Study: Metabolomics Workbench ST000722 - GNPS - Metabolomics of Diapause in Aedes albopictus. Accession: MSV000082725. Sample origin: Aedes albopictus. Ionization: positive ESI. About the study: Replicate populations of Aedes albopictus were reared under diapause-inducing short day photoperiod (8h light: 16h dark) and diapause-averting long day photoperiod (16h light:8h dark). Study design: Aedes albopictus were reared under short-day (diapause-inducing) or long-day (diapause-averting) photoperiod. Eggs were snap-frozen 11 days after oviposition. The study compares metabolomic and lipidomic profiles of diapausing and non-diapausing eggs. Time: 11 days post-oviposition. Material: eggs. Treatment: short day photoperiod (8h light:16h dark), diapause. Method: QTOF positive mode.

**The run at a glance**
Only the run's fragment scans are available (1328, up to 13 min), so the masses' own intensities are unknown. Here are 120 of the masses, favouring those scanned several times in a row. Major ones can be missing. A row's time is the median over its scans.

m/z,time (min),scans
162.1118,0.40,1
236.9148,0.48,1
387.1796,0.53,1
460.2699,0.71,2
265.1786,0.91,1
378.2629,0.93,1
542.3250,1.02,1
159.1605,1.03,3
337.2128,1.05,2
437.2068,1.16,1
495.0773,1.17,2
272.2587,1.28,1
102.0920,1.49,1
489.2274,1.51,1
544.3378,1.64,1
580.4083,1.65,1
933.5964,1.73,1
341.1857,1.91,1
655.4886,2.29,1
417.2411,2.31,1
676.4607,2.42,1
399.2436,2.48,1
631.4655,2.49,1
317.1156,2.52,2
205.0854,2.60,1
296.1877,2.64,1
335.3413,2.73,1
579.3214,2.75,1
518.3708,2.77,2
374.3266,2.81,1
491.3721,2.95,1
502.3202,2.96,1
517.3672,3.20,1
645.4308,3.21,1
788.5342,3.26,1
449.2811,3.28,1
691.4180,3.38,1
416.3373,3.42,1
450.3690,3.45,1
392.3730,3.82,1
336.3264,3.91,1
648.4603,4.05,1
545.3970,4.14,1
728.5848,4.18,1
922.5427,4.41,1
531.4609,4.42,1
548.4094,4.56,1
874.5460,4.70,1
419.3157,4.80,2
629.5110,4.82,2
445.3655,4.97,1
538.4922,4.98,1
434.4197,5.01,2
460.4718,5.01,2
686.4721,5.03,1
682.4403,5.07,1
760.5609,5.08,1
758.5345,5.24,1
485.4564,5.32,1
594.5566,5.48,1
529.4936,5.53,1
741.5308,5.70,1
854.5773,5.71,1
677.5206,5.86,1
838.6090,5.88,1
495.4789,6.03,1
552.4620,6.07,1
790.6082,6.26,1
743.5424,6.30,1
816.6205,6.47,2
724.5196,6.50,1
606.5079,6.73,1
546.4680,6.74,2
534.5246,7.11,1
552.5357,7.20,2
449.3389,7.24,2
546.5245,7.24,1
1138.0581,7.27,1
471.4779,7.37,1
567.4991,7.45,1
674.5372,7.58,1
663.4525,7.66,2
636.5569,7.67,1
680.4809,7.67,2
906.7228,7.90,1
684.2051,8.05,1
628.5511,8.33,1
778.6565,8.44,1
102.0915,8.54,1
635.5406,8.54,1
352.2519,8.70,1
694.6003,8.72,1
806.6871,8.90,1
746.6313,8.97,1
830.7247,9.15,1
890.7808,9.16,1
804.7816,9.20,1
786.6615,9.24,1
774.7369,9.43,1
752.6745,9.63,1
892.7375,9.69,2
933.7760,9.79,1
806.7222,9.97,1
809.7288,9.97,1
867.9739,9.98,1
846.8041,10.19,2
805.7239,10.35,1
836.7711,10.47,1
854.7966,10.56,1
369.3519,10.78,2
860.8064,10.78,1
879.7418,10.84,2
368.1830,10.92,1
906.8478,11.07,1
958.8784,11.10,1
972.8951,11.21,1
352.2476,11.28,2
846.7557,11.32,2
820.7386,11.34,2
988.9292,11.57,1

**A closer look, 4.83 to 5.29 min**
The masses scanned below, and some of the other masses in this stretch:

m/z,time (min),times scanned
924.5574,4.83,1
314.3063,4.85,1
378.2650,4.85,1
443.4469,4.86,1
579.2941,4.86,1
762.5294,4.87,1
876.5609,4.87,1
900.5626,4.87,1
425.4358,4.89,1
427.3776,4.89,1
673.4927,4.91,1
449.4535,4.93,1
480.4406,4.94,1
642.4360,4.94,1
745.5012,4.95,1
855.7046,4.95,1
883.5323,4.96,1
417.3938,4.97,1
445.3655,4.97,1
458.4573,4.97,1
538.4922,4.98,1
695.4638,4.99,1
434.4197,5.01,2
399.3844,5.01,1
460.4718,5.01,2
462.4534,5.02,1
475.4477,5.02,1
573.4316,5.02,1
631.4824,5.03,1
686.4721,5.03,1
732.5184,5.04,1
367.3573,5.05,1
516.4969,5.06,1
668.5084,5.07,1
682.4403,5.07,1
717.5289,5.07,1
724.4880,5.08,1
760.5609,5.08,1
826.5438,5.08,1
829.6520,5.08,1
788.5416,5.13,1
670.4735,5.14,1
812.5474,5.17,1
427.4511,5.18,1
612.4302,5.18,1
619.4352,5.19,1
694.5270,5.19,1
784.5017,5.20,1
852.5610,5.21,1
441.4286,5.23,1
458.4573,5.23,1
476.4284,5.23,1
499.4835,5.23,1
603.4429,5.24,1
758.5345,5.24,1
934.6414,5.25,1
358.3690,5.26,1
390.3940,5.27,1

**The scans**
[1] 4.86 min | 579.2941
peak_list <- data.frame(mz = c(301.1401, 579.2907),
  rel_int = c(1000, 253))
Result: Composition C32H44NaO8+; not identified further.
Peak formulas, by exact mass:
  579.2907: precursor
  301.1401: C16H22NaO4+

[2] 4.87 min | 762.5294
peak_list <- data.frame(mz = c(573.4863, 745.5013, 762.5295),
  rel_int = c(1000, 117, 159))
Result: Ion C40H77NO10P+, likely [M+NH4]+ of C40H73O10P; structure open. Likely class: Glycerophospholipids.
Peak formulas, by exact mass:
  762.5295: precursor
  745.5013: C40H74O10P+ (loss of NH3)
  573.4863: C37H65O4+

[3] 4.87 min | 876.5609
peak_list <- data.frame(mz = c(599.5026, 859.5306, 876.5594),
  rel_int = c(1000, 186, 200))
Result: Tentatively the lipid PI 36:4 (C45H79O13P, [M+NH4]+).
Peak formulas, by exact mass:
  876.5594: precursor
  859.5306: C45H80O13P+ (loss of NH3)
  599.5026: C39H67O4+

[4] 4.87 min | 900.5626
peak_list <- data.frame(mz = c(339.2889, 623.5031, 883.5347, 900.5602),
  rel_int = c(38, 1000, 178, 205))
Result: Ion C47H83NO13P+, likely [M+NH4]+ of C47H79O13P; structure open. Likely class: Glycerophospholipids.
Peak formulas, by exact mass:
  900.5602: precursor
  883.5347: C47H80O13P+ (loss of NH3)

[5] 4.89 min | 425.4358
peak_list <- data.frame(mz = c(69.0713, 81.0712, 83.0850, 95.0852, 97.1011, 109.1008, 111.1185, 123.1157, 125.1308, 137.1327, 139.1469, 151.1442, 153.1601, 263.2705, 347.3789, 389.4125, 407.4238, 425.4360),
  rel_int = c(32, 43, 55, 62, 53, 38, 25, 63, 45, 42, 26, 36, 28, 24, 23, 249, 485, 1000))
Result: Ion C28H57O2+, likely [M+H]+ of C28H56O2; structure open. Likely class: Fatty Acyls.
Candidates for C28H56O2 [M+H]+, with the chance of each:
  16-hydroxy-26-methylheptacosan-2-one, CC(=O)CCCCCCCCCCCCCC(O)CCCCCCCCCC(C)C 6%
  cyclooctacosane-1,2-diol, OC1CCCCCCCCCCCCCCCCCCCCCCCCCCC1O 4%
  not listed 90%
Peak formulas, by exact mass:
  425.4360: precursor
  407.4238: C28H55O+ (loss of H2O)
  389.4125: C28H53+ (loss of 2 H2O)
  139.1469: C10H19+
  137.1327: C10H17+
  123.1157: C9H15+
  109.1008: C8H13+
  97.1011: C7H13+
  95.0852: C7H11+
  83.0850: C6H11+

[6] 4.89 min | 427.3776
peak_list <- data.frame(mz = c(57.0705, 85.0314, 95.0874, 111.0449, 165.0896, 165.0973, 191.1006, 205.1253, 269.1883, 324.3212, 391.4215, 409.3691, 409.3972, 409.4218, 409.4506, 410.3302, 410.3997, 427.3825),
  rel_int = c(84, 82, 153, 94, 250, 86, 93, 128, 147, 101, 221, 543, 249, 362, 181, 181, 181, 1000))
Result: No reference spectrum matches. Formula: undetermined. Small ions: 57.0705 C4H9+.

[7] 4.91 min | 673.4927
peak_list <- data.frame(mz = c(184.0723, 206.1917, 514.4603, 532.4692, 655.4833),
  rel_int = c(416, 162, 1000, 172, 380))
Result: Composition C36H70N2O7P+; not identified further. Likely class: Organic phosphoric acids and derivatives.
Peak formulas, by exact mass:
  655.4833: C36H68N2O6P+ (loss of H2O)
  514.4603: C34H60NO2+
  184.0723: C5H15NO4P+

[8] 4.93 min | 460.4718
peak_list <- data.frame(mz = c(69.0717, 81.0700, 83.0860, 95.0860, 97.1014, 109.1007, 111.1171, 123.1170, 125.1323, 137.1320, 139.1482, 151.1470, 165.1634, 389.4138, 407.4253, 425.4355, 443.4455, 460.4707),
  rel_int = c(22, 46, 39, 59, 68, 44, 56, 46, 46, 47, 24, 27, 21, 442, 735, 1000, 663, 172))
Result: Ion C28H62NO3+, likely [M+NH4]+ of C28H58O3; structure open. Likely class: Fatty Acyls.
Candidates for C28H58O3 [M+NH4]+, with the chance of each:
  OCCCCCCCCCCCCCCCCCCCCCCCCCCC(O)CO (in silico) 9%
  octacosane-1,3,27-triol, CC(O)CCCCCCCCCCCCCCCCCCCCCCCC(O)CCO 9%
  not listed 82%
Peak formulas, by exact mass:
  460.4707: precursor
  443.4455: C28H59O3+ (loss of NH3)
  425.4355: C28H57O2+ (loss of H2O + NH3)
  407.4253: C28H55O+ (loss of 2 H2O + NH3)
  389.4138: C28H53+
  137.1320: C10H17+
  125.1323: C9H17+
  123.1170: C9H15+
  111.1171: C8H15+
  109.1007: C8H13+
  97.1014: C7H13+
  95.0860: C7H11+
  81.0700: C6H9+

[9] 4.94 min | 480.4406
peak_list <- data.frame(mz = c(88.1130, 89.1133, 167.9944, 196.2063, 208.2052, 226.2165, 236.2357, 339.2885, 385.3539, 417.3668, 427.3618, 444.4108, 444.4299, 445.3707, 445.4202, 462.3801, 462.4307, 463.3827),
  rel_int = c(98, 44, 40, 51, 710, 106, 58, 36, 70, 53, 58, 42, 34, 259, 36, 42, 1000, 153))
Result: Tentatively the lipid Cer 30:2;O2 (C30H57NO3, [M+H]+).
Peak formulas, by exact mass:
  462.4307: C30H56NO2+ (loss of H2O)
  236.2357: C16H30N+
  226.2165: C14H28NO+
  208.2052: C14H26N+
  196.2063: C13H26N+

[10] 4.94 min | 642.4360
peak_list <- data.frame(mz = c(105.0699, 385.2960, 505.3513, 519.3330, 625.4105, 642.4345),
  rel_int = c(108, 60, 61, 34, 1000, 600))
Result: Tentative composition C38H60NO7+.
Candidates for C38H56O7 [M+NH4]+, with the chance of each:
  CCCCCCCCCCCCCCCC(=O)OCC(O)C1OC(c2ccc(C)cc2)OC2COC(c3ccc(C)cc3)OC21 (in silico) 10%
  not listed 90%
Peak formulas, by exact mass:
  642.4345: precursor
  625.4105: C38H57O7+ (loss of NH3)
  505.3513: C30H49O6+
  385.2960: C22H41O5+
  105.0699: C8H9+

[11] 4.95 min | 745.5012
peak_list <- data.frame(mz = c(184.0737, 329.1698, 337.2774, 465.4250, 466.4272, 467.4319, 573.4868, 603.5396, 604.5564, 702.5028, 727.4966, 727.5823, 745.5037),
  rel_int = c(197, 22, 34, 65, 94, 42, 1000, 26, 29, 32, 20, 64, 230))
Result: Appears at about the same time as scan 2, and the two masses fit one molecule, C40H73O10P, as [M+NH4]+ there and [M+H]+ here. So this ion is probably C40H74O10P+.
Peak formulas, by exact mass:
  745.5037: precursor
  573.4868: C37H65O4+

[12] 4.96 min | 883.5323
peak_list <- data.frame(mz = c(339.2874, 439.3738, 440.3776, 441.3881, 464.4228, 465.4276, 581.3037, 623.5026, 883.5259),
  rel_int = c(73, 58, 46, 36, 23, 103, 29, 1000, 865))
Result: Ion C47H80O13P+, likely [M+H]+ of C47H79O13P; structure open.
Peak formulas, by exact mass:
  883.5259: precursor
  465.4276: C30H57O3+
  339.2874: C21H39O3+

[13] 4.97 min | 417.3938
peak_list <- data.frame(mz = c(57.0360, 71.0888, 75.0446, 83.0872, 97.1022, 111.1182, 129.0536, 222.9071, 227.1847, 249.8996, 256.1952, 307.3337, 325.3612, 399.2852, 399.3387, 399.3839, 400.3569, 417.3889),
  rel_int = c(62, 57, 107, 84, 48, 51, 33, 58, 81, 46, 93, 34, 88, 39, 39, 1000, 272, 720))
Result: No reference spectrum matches. Ranked ion formulas (unconfirmed): C25H53O4+, score 0.71. If right, neutral C25H52O4, [M+H]+. Assuming C25H53O4+: fragment formulas: 399.3839 C25H51O3+, 75.0446 C3H7O2+. Mass differences fit H2O to 399.3839.

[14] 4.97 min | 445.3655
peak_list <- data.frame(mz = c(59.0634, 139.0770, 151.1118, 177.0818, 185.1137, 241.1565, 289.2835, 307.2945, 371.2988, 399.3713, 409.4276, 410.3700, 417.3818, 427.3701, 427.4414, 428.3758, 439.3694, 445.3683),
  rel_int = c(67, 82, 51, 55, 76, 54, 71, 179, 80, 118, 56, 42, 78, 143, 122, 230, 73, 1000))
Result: Composition C29H49O3+; not identified further. This scan alone may not settle the call.

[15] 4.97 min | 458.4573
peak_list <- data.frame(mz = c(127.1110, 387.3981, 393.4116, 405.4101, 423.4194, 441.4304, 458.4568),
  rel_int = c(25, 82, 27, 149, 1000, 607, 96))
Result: Composition C28H60NO3+; not identified further.
Peak formulas, by exact mass:
  458.4568: precursor
  441.4304: C28H57O3+ (loss of NH3)
  423.4194: C28H55O2+ (loss of H2O + NH3)
  405.4101: C28H53O+ (loss of 2 H2O + NH3)
  387.3981: C28H51+

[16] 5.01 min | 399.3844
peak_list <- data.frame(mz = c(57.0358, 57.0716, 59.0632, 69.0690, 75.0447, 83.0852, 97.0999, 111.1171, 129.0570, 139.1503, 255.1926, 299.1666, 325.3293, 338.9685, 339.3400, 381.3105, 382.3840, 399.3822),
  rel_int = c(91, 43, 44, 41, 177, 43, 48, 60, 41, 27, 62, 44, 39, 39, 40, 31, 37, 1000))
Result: Tentative composition C25H51O3+. This scan alone may not settle the call.

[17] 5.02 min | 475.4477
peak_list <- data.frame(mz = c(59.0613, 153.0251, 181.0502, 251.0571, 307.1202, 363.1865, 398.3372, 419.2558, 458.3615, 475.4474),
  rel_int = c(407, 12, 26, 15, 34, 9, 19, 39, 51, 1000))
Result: Composition C27H59N2O4+; not identified further. Another ion of the same compound would help confirm this.

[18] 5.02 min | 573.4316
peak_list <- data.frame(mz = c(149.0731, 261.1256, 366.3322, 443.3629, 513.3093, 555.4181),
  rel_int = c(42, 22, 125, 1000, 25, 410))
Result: Ion C31H61N2O5S+, likely [M+H]+ of C31H60N2O5S; structure open. Likely class: Fatty Acyls.
Candidates for C31H60N2O5S [M+H]+, with the chance of each:
  CCCCCCCCCCCCCCCCCCCC(=O)SCCNC(=O)CCNC(=O)C(O)C(C)(C)CO (in silico) 21%
  not listed 79%
Peak formulas, by exact mass:
  555.4181: C31H59N2O4S+ (loss of H2O)
  443.3629: C28H47N2O2+
  149.0731: C5H13N2OS+

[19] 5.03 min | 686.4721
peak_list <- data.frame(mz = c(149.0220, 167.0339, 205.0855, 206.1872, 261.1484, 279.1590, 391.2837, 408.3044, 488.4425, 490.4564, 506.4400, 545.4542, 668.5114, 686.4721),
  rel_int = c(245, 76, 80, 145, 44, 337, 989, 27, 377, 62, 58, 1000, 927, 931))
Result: Fragments are those of a phosphatidylethanolamine. Mass fits PE 32:3, C37H68NO8P, as [M+H]+.
Peak formulas, by exact mass:
  686.4721: precursor
  545.4542: C35H61O4+
  391.2837: C24H39O4+
  279.1590: C16H23O4+
  261.1484: C16H21O3+
  205.0855: C12H13O3+
  167.0339: C8H7O4+

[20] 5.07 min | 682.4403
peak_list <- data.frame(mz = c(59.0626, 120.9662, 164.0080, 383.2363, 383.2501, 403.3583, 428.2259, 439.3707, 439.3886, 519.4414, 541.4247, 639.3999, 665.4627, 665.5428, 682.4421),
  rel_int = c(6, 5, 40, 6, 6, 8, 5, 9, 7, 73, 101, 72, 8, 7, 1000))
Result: [M+Na]+ of PE 30:2, C35H66NO8P.
Peak formulas, by exact mass:
  682.4421: precursor
  639.3999: C33H61NaO8P+ (loss of C2H5N)
  519.4414: C33H59O4+
  439.3886: C29H52NaO+
  403.3583: C27H47O2+
  164.0080: C2H8NNaO4P+

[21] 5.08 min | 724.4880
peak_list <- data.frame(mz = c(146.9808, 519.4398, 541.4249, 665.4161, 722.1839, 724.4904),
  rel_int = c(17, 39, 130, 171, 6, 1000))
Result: Ion C38H72NNaO8P+, likely [M+Na]+ of C38H72NO8P; structure open. Likely class: Glycerophospholipids.
Peak formulas, by exact mass:
  724.4904: precursor
  665.4161: C35H63NaO8P+ (loss of C3H9N)
  146.9808: C2H5NaO4P+

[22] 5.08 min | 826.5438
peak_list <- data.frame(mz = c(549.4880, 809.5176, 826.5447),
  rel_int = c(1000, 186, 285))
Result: Ion C41H81NO13P+, likely [M+NH4]+ of C41H77O13P; structure open. Likely class: Glycerophospholipids.
Peak formulas, by exact mass:
  826.5447: precursor
  809.5176: C41H78O13P+ (loss of NH3)
  549.4880: C35H65O4+

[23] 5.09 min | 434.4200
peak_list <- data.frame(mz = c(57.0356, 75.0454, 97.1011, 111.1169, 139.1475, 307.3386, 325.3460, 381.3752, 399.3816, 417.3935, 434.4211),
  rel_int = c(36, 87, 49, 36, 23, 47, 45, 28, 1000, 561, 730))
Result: Ion C25H56NO4+, likely [M+NH4]+ of C25H52O4; structure open.
Candidates for C25H52O4 [M+NH4]+, with the chance of each:
  3-[(2R)-2-hydroxydocosoxy]propane-1,2-diol, CCCCCCCCCCCCCCCCCCCCC(O)COCC(O)CO 45%
  not listed 55%
Peak formulas, by exact mass:
  434.4211: precursor
  417.3935: C25H53O4+ (loss of NH3)
  399.3816: C25H51O3+ (loss of H2O + NH3)
  325.3460: C22H45O+
  97.1011: C7H13+

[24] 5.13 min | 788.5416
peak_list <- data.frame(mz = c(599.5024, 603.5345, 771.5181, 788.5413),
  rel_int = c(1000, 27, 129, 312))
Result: Ion C42H79NO10P+, likely [M+NH4]+ of C42H75O10P; structure open. Likely class: Glycerophospholipids.
Peak formulas, by exact mass:
  788.5413: precursor
  771.5181: C42H76O10P+ (loss of NH3)
  599.5024: C39H67O4+

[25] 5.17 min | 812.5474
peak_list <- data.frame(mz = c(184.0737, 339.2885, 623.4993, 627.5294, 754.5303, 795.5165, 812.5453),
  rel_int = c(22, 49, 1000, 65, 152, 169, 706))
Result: Fragments are those of a phosphatidylglycerol (or its isomer BMP). Mass fits PG 38:6, C44H75O10P, as [M+NH4]+.
Peak formulas, by exact mass:
  812.5453: precursor
  795.5165: C44H76O10P+ (loss of NH3)
  339.2885: C21H39O3+

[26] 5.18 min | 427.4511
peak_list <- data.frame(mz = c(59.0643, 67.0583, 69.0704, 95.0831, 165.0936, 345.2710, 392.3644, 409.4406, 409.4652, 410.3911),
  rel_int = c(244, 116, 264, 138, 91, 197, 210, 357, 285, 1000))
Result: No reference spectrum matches. Formula: undetermined. Mass differences fit H2O to 409.4406. Small ions: 69.0704 C5H9+.

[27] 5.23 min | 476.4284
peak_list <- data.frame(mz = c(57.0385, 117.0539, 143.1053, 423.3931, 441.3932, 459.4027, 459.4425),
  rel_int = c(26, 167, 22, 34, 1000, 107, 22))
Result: Ion C27H58NO5+, likely [M+NH4]+ of C27H54O5; structure open.
Peak formulas, by exact mass:
  459.4027: C27H55O5+ (loss of NH3)
  441.3932: C27H53O4+ (loss of H2O + NH3)
  117.0539: C5H9O3+

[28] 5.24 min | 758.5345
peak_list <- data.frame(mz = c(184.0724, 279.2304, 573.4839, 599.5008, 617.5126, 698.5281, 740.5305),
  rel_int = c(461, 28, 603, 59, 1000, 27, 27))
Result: Tentative composition C41H77NO9P+.
Peak formulas, by exact mass:
  617.5126: C39H69O5+
  599.5008: C39H67O4+
  573.4839: C37H65O4+
  184.0724: C5H15NO4P+

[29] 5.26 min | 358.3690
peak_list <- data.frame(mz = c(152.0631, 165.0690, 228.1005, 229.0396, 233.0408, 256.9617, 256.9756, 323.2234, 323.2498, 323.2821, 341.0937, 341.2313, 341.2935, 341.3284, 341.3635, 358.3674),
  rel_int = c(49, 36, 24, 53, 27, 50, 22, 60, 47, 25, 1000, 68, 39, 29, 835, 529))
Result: Tentative composition C22H48NO2+.

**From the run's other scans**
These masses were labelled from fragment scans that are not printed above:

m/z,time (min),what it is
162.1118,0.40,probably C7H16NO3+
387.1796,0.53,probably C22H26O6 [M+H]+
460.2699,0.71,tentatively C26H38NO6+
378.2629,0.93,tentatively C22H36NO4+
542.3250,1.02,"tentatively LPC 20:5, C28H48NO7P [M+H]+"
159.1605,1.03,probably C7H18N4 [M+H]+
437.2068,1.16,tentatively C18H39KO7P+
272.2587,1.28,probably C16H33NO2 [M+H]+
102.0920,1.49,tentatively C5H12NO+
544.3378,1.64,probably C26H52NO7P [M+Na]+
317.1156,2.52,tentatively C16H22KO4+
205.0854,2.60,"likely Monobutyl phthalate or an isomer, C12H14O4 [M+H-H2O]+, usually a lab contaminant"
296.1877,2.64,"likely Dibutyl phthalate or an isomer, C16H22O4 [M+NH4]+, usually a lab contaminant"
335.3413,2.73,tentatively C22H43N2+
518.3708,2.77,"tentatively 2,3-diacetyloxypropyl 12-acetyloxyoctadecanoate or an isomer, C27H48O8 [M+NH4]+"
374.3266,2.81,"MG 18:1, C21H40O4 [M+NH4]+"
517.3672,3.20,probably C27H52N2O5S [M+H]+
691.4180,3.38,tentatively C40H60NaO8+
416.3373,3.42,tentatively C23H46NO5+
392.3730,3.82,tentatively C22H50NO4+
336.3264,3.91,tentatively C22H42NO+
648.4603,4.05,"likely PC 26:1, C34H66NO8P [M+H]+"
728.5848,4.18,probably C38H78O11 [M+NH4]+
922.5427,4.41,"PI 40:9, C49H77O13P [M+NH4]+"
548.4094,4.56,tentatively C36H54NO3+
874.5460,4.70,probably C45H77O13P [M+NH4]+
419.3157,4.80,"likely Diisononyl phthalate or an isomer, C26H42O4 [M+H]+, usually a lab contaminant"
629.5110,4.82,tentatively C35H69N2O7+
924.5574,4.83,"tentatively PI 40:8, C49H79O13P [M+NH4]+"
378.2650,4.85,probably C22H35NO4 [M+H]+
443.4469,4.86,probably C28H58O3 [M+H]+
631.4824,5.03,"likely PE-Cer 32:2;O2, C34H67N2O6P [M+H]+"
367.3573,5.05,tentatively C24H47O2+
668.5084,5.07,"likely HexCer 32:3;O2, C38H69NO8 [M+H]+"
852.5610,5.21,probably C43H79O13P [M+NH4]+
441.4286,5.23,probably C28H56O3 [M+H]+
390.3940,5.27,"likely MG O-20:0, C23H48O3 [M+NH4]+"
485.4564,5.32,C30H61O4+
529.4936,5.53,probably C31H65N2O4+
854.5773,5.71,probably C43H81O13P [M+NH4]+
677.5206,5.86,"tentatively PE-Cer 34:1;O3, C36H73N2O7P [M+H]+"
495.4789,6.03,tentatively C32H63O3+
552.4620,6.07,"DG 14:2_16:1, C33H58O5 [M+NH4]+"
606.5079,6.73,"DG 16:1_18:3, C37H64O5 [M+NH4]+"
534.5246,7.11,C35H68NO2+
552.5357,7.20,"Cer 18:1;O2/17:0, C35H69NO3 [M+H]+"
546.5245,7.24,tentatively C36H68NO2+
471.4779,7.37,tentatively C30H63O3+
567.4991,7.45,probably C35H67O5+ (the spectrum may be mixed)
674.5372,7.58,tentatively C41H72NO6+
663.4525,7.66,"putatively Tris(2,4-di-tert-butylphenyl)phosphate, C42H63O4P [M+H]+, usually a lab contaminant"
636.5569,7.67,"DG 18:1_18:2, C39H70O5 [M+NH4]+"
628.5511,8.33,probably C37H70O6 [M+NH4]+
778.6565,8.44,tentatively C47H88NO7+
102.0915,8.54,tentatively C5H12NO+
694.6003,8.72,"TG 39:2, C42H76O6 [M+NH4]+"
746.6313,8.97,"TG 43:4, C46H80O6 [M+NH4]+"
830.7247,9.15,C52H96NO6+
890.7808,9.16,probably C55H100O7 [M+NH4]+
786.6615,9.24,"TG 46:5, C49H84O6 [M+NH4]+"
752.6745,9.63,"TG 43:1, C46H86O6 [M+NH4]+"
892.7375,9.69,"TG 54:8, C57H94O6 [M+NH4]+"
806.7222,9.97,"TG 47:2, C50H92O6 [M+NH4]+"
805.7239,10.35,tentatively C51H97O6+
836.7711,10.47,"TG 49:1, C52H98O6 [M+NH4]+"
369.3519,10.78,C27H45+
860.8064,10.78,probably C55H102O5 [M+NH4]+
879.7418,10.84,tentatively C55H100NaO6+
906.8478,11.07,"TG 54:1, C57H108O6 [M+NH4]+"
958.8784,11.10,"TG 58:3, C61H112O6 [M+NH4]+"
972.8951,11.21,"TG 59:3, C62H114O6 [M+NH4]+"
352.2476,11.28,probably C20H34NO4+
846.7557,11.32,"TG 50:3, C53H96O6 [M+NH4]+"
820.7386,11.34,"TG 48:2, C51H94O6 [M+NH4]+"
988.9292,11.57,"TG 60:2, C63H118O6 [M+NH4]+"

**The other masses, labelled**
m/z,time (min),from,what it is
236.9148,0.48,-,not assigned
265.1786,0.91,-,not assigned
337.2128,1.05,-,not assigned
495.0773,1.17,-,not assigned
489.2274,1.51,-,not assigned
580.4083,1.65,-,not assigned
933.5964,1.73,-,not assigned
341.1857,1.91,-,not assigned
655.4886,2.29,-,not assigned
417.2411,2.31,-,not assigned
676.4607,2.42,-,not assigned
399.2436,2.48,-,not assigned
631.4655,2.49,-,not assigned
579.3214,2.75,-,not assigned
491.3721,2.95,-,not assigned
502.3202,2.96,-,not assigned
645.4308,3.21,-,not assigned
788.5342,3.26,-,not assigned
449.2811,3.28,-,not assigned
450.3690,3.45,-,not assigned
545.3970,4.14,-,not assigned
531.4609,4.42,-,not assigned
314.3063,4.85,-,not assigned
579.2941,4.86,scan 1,C32H44NaO8+
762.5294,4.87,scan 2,probably C40H73O10P [M+NH4]+
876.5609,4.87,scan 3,"tentatively PI 36:4, C45H79O13P [M+NH4]+"
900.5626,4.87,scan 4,probably C47H79O13P [M+NH4]+
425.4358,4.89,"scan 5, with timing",probably [M+H-H2O]+ of the molecule that gives 443.4469 (C28H58O3)
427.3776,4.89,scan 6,not assigned
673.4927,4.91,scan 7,C36H70N2O7P+
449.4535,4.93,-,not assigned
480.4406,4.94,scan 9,"tentatively Cer 30:2;O2, C30H57NO3 [M+H]+"
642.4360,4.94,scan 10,tentatively C38H60NO7+
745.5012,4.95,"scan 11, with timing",probably [M+H]+ of the molecule that gives 762.5294 (C40H73O10P)
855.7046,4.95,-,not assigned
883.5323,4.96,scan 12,probably C47H79O13P [M+H]+
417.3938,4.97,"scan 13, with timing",probably [M+H]+ of the molecule that gives 434.4197 (C25H52O4)
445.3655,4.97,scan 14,probably C29H49O3+
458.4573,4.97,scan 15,C28H60NO3+
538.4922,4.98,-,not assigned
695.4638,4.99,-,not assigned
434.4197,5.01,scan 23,probably C25H52O4 [M+NH4]+
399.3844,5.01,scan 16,tentatively C25H51O3+
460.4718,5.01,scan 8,probably C28H58O3 [M+NH4]+
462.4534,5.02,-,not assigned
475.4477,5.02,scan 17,probably C27H59N2O4+
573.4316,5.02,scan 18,probably C31H60N2O5S [M+H]+
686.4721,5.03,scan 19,"PE 32:3, C37H68NO8P [M+H]+"
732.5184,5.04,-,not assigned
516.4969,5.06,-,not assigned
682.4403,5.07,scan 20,"PE 30:2, C35H66NO8P [M+Na]+"
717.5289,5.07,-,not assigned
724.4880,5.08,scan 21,probably C38H72NO8P [M+Na]+
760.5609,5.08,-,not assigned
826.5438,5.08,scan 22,probably C41H77O13P [M+NH4]+
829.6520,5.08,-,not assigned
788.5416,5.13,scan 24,probably C42H75O10P [M+NH4]+
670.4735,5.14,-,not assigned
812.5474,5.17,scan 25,"PG 38:6 or its isomer BMP, C44H75O10P [M+NH4]+"
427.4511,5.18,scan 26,not assigned
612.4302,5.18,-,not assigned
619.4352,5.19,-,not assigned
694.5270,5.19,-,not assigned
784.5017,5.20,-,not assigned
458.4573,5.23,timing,probably [M+NH4]+ of the molecule that gives 441.4286 (C28H56O3)
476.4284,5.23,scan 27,probably C27H54O5 [M+NH4]+
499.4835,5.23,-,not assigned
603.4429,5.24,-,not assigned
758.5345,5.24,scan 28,tentatively C41H77NO9P+
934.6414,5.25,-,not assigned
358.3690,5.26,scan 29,tentatively C22H48NO2+
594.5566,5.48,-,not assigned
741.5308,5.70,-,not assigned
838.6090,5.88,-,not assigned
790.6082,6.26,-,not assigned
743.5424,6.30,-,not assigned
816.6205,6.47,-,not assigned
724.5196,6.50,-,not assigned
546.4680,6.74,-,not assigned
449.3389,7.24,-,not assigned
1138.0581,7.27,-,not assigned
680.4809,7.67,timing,"probably [M+NH4]+ of the molecule that gives 663.4525 (putatively Tris(2,4-di-tert-butylphenyl)phosphate), usually a lab contaminant"
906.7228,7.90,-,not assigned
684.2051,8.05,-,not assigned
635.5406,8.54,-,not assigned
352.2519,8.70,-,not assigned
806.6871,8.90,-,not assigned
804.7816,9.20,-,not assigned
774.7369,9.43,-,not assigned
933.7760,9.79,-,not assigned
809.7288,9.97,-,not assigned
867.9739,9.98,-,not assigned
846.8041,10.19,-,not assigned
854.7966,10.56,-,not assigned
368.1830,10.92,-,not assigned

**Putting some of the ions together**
- At 4.86 min, 2 masses probably come from one molecule, C28H58O3: 443.4469 [M+H]+ and 425.4358 [M+H-H2O]+.
- At 4.87 min, 2 masses probably come from one molecule, C40H73O10P: 762.5294 [M+NH4]+ and 745.5012 [M+H]+.
- At 5.01 min, 2 masses probably come from one molecule, C25H52O4: 434.4197 [M+NH4]+ and 417.3938 [M+H]+.
- At 5.23 min, 2 masses probably come from one molecule, C28H56O3: 441.4286 [M+H]+ and 458.4573 [M+NH4]+.
- At 7.66 min, 2 masses probably come from one molecule, putatively Tris(2,4-di-tert-butylphenyl)phosphate (C42H63O4P), usually a lab contaminant: 663.4525 [M+H]+ and 680.4809 [M+NH4]+.